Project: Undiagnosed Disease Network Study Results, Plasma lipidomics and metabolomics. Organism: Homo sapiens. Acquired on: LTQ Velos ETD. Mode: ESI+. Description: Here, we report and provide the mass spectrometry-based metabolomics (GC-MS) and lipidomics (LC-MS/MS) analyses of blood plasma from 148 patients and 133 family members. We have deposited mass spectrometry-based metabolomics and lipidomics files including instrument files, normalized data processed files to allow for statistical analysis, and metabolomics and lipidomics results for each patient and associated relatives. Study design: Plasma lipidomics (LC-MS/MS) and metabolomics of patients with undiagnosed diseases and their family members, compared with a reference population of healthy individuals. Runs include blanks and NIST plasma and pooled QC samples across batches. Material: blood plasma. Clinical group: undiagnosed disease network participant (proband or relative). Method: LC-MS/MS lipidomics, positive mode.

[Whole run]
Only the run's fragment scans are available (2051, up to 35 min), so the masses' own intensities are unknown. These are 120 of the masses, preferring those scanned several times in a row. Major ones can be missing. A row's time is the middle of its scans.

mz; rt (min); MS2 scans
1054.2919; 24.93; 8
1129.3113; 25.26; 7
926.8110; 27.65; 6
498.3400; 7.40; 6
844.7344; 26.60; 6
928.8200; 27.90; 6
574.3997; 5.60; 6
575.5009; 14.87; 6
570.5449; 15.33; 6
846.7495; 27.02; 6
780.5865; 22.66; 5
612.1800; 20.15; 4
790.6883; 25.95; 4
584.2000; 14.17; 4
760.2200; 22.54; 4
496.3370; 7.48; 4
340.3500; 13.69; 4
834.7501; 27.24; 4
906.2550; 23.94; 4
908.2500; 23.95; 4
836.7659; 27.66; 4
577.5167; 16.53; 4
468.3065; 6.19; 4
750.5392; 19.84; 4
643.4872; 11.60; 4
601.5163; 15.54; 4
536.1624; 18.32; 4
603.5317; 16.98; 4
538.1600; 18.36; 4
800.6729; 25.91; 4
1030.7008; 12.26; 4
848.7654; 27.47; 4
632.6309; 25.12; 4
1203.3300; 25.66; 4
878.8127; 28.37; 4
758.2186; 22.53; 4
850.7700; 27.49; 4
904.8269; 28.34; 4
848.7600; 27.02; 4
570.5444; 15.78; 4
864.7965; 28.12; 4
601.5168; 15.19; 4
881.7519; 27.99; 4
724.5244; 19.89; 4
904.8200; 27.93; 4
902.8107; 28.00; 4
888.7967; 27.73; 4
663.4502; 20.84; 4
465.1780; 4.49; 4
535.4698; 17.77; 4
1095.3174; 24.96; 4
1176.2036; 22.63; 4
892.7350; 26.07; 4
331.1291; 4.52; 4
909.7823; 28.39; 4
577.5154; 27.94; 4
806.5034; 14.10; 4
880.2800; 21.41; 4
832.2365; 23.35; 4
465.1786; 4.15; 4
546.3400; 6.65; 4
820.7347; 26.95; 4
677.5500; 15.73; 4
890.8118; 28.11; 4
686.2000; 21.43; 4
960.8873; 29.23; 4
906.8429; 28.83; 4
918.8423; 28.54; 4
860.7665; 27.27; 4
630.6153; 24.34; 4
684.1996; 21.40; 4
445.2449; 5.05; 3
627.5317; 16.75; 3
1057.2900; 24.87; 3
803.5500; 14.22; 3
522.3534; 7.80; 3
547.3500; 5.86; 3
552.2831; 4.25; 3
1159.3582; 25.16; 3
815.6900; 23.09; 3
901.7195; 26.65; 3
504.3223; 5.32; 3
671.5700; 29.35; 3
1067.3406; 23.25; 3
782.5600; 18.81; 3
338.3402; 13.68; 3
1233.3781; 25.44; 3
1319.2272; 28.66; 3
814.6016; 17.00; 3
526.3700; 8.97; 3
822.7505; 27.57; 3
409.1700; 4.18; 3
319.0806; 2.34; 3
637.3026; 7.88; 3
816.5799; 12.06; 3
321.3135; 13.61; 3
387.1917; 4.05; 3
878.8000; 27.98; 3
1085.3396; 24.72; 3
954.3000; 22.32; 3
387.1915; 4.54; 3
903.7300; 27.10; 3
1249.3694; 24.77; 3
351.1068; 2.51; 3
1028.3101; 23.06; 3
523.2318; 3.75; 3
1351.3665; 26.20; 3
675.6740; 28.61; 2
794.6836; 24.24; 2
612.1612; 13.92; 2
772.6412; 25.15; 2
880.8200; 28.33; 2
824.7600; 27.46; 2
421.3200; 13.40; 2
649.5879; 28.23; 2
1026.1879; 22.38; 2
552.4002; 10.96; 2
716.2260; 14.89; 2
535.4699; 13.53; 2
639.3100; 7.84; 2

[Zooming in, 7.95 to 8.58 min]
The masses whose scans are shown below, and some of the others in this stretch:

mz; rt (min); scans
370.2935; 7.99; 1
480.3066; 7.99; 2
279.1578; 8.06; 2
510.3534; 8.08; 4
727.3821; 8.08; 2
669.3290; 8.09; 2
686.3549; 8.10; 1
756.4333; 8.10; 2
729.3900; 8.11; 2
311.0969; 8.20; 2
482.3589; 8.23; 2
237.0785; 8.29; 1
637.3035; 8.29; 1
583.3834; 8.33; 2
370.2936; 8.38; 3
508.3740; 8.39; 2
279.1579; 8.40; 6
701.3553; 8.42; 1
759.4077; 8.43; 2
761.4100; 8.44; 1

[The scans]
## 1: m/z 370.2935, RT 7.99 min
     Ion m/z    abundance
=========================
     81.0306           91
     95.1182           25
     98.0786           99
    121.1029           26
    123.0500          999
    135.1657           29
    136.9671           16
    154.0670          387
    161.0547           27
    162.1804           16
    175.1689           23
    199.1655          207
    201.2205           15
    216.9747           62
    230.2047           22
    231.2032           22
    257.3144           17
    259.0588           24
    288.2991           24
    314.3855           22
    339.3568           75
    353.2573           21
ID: Best ion formula, uncertain: C21H40NO4+. A better scan would help confirm this. Some main peaks are unassigned, so the spectrum may be mixed.

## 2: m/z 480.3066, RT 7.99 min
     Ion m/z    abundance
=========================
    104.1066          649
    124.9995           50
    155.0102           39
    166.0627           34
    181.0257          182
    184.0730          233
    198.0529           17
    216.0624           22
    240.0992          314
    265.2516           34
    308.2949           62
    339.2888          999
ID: The ion is C23H47NO7P+. Class: Glycerophospholipids.
Peaks: m/z 339.2888 C21H39O3+ (loss of C2H8NO4P); m/z 308.2949 C20H38NO+ (loss of C3H9O6P); m/z 240.0992 C8H19NO5P+; m/z 184.0730 C5H15NO4P+; m/z 181.0257 C5H10O5P+; m/z 124.9995 C2H6O4P+; m/z 104.1066 C5H14NO+

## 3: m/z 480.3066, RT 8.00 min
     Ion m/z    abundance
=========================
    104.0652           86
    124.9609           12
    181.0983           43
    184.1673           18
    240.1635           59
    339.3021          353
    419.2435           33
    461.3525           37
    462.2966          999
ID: C23H47NO7P+; most likely C23H46NO7P as [M+H]+. No structure assigned. Class: Glycerophospholipids. A better scan would help confirm this.
Peaks: m/z 462.2966 C23H45NO6P+ (loss of H2O); m/z 181.0983 C7H18O3P+

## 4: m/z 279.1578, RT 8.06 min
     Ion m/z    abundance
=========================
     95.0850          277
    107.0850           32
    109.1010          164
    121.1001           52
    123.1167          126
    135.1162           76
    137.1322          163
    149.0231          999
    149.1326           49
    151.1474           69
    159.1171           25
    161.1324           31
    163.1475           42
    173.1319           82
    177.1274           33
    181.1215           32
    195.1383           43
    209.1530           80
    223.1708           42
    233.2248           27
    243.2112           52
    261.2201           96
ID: C16H23O4+; most likely C16H22O4 as [M+H]+. No structure assigned. Class: Benzene and substituted derivatives.
Peaks: m/z 209.1530 C13H21O2+ (loss of C3H2O2); m/z 195.1383 C12H19O2+ (loss of C4H4O2); m/z 173.1319 C13H17+ (loss of C3H6O4); m/z 163.1475 C12H19+ (loss of C4H4O4); m/z 151.1474 C11H19+ (loss of C5H4O4); m/z 149.1326 C11H17+ (loss of C5H6O4); m/z 149.0231 C8H5O3+ (loss of C8H18O); m/z 137.1322 C10H17+ (loss of C6H6O4); m/z 135.1162 C10H15+ (loss of C6H8O4); m/z 123.1167 C9H15+ (loss of C7H8O4); m/z 121.1001 C9H13+ (loss of C7H10O4); m/z 109.1010 C8H13+ (loss of C8H10O4); m/z 95.0850 C7H11+ (loss of C9H12O4)

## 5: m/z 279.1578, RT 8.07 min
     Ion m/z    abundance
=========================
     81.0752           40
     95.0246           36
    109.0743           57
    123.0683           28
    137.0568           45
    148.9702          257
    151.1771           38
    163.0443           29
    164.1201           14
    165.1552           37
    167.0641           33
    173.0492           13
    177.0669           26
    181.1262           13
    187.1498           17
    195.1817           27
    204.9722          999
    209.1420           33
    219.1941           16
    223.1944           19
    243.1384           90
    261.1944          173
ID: The ion is C16H23O4+. A better scan would help confirm this. Some main peaks are unassigned, so the spectrum may be mixed.

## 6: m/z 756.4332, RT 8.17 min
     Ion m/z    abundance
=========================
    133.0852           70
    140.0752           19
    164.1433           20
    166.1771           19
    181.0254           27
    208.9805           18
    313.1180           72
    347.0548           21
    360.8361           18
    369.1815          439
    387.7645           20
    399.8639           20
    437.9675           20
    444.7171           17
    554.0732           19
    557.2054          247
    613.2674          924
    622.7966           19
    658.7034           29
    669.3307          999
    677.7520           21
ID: Candidate ion formulas, none certain: C39H68NO9P2+, score 0.12.

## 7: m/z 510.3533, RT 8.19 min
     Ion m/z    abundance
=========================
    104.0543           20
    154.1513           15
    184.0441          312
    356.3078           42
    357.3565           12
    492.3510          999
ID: Best ion formula, uncertain: C25H53NO7P+. Some main peaks are unassigned, so the spectrum may be mixed.

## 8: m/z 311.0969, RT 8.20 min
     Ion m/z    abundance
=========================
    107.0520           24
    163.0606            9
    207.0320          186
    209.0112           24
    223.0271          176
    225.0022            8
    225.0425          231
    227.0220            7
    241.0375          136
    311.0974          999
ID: Likely siloxane background ion.

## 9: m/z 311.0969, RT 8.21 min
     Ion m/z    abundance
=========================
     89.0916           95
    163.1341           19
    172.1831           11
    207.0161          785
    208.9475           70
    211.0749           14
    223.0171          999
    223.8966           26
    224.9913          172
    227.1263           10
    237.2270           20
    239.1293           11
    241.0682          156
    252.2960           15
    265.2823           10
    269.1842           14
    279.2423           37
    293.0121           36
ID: Likely siloxane background ion. A better scan would help confirm this.

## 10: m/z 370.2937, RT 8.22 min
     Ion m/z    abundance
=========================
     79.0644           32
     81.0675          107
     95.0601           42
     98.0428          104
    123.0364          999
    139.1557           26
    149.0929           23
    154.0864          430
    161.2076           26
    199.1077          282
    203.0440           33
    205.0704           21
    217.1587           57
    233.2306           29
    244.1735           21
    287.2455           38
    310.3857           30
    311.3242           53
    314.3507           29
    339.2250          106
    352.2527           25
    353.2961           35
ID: Best ion formula, uncertain: C21H40NO4+. Some main peaks are unassigned, so the spectrum may be mixed.

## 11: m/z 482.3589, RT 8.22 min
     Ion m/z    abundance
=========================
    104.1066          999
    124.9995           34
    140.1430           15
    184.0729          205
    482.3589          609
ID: Likely the lipid LPC O-16:0 (C24H52NO6P, [M+H]+).
Peaks: m/z 482.3589 C24H53NO6P+ precursor; m/z 184.0729 C5H15NO4P+; m/z 104.1066 C5H14NO+

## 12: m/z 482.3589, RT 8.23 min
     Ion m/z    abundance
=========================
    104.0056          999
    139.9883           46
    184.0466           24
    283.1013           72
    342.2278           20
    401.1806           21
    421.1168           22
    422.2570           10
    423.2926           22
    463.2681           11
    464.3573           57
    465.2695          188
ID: The ion is C24H53NO6P+. A better scan would help confirm this. Some main peaks are unassigned, so the spectrum may be mixed.

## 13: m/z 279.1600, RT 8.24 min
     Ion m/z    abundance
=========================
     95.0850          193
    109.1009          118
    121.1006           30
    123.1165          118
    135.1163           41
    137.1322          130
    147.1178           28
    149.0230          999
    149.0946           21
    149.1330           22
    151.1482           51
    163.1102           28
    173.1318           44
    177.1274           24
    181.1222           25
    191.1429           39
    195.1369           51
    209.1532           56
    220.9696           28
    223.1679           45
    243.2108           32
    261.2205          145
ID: Fragments with one fitting formula: 151.1482 C11H19+, 137.1322 C10H17+, 123.1165 C9H15+, 109.1009 C8H13+, 95.0850 C7H11+. Candidate ion formulas, none certain: C13H27O4S+, score 0.26.

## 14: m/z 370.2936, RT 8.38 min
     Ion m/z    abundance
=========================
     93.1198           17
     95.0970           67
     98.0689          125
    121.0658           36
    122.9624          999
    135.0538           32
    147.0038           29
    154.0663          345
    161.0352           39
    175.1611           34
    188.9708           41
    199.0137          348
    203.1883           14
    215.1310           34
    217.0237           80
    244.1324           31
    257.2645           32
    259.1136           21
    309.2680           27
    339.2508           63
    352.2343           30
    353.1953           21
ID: Best ion formula, uncertain: C21H40NO4+. A better scan would help confirm this.

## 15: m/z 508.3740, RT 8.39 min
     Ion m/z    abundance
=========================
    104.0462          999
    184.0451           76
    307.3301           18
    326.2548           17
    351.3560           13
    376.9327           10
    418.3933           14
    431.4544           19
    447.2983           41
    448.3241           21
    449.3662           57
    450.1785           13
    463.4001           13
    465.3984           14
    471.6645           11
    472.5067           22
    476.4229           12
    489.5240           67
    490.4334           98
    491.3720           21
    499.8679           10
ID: Best ion formula, uncertain: C26H55NO6P+. A better scan would help confirm this.

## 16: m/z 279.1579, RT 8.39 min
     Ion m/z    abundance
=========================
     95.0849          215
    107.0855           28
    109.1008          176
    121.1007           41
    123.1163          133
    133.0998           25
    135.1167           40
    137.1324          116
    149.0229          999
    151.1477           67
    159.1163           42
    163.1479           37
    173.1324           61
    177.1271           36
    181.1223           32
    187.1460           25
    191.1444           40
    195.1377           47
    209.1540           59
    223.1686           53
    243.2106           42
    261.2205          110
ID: C16H23O4+; most likely C16H22O4 as [M+H]+. No structure assigned. Class: Benzene and substituted derivatives.
Peaks: m/z 223.1686 C14H23O2+ (loss of C2O2); m/z 209.1540 C13H21O2+ (loss of C3H2O2); m/z 195.1377 C12H19O2+ (loss of C4H4O2); m/z 173.1324 C13H17+ (loss of C3H6O4); m/z 159.1163 C12H15+ (loss of C4H8O4); m/z 151.1477 C11H19+ (loss of C5H4O4); m/z 149.0229 C8H5O3+ (loss of C8H18O); m/z 137.1324 C10H17+ (loss of C6H6O4); m/z 135.1167 C10H15+ (loss of C6H8O4); m/z 123.1163 C9H15+ (loss of C7H8O4); m/z 121.1007 C9H13+ (loss of C7H10O4); m/z 109.1008 C8H13+ (loss of C8H10O4); m/z 95.0849 C7H11+ (loss of C9H12O4)

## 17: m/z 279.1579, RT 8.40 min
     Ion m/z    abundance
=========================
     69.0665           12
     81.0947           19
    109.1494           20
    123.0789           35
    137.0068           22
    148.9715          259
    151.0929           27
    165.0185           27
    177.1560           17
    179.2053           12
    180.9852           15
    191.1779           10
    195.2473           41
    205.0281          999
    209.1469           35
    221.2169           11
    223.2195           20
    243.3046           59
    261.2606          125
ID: The ion is C16H23O4+. A better scan would help confirm this. Some main peaks are unassigned, so the spectrum may be mixed.

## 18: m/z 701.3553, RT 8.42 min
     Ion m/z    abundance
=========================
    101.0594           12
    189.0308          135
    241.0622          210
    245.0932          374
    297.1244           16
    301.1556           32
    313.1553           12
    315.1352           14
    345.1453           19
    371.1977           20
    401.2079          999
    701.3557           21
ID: Best ion formula, uncertain: C35H59O10P2+.
Peaks: m/z 701.3557 C35H59O10P2+ precursor; m/z 401.2079 C20H34O6P+; m/z 245.0932 C11H18O4P+; m/z 241.0622 C11H14O4P+; m/z 189.0308 C7H10O4P+

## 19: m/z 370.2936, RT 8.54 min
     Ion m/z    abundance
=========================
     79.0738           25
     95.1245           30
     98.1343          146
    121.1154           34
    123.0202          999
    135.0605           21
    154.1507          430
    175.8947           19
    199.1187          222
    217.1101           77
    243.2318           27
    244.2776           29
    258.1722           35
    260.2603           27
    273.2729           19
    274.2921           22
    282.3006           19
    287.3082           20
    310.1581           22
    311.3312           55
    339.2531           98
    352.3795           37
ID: Best ion formula, uncertain: C21H40NO4+. A better scan would help confirm this. Some main peaks are unassigned, so the spectrum may be mixed.

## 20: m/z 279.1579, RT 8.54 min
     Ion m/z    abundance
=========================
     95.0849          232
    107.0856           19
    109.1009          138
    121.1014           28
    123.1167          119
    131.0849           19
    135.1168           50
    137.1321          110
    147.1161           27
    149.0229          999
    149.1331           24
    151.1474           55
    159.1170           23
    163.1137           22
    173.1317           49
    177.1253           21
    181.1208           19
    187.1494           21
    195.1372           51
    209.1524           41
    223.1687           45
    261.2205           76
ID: C16H23O4+; most likely C16H22O4 as [M+H]+. No structure assigned. Class: Benzene and substituted derivatives.
Peaks: m/z 223.1687 C14H23O2+ (loss of C2O2); m/z 209.1524 C13H21O2+ (loss of C3H2O2); m/z 195.1372 C12H19O2+ (loss of C4H4O2); m/z 173.1317 C13H17+ (loss of C3H6O4); m/z 151.1474 C11H19+ (loss of C5H4O4); m/z 149.0229 C8H5O3+ (loss of C8H18O); m/z 137.1321 C10H17+ (loss of C6H6O4); m/z 135.1168 C10H15+ (loss of C6H8O4); m/z 123.1167 C9H15+ (loss of C7H8O4); m/z 109.1009 C8H13+ (loss of C8H10O4); m/z 95.0849 C7H11+ (loss of C9H12O4)

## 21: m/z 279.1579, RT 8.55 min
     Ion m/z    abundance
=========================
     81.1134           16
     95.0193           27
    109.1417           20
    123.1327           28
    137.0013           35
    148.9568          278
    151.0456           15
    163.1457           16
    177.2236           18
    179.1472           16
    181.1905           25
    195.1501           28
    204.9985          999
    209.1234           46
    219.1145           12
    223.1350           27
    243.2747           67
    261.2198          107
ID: The ion is C16H23O4+. A better scan would help confirm this. Some main peaks are unassigned, so the spectrum may be mixed.

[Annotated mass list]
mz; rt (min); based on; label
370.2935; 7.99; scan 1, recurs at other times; tentatively C21H40NO4+ (the spectrum may be mixed) (perhaps background, or a peak's tail)
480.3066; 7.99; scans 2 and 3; probably C23H46NO7P [M+H]+
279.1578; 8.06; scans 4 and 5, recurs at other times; probably C16H22O4 [M+H]+ (perhaps background, or a peak's tail)
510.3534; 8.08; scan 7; tentatively C25H53NO7P+ (the spectrum may be mixed)
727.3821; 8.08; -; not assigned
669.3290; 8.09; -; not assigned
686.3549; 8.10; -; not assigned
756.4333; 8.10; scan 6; not assigned
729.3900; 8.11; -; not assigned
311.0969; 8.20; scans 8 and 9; probably a siloxane background ion
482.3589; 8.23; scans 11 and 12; likely LPC O-16:0, C24H52NO6P [M+H]+
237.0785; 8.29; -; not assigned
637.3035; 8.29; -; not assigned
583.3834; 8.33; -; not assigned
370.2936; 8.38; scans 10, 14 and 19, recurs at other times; tentatively C21H40NO4+ (the spectrum may be mixed) (perhaps background, or a peak's tail)
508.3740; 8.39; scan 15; tentatively C26H55NO6P+
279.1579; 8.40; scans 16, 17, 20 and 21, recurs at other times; probably C16H22O4 [M+H]+ (perhaps background, or a peak's tail)
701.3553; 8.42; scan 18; tentatively C35H59O10P2+
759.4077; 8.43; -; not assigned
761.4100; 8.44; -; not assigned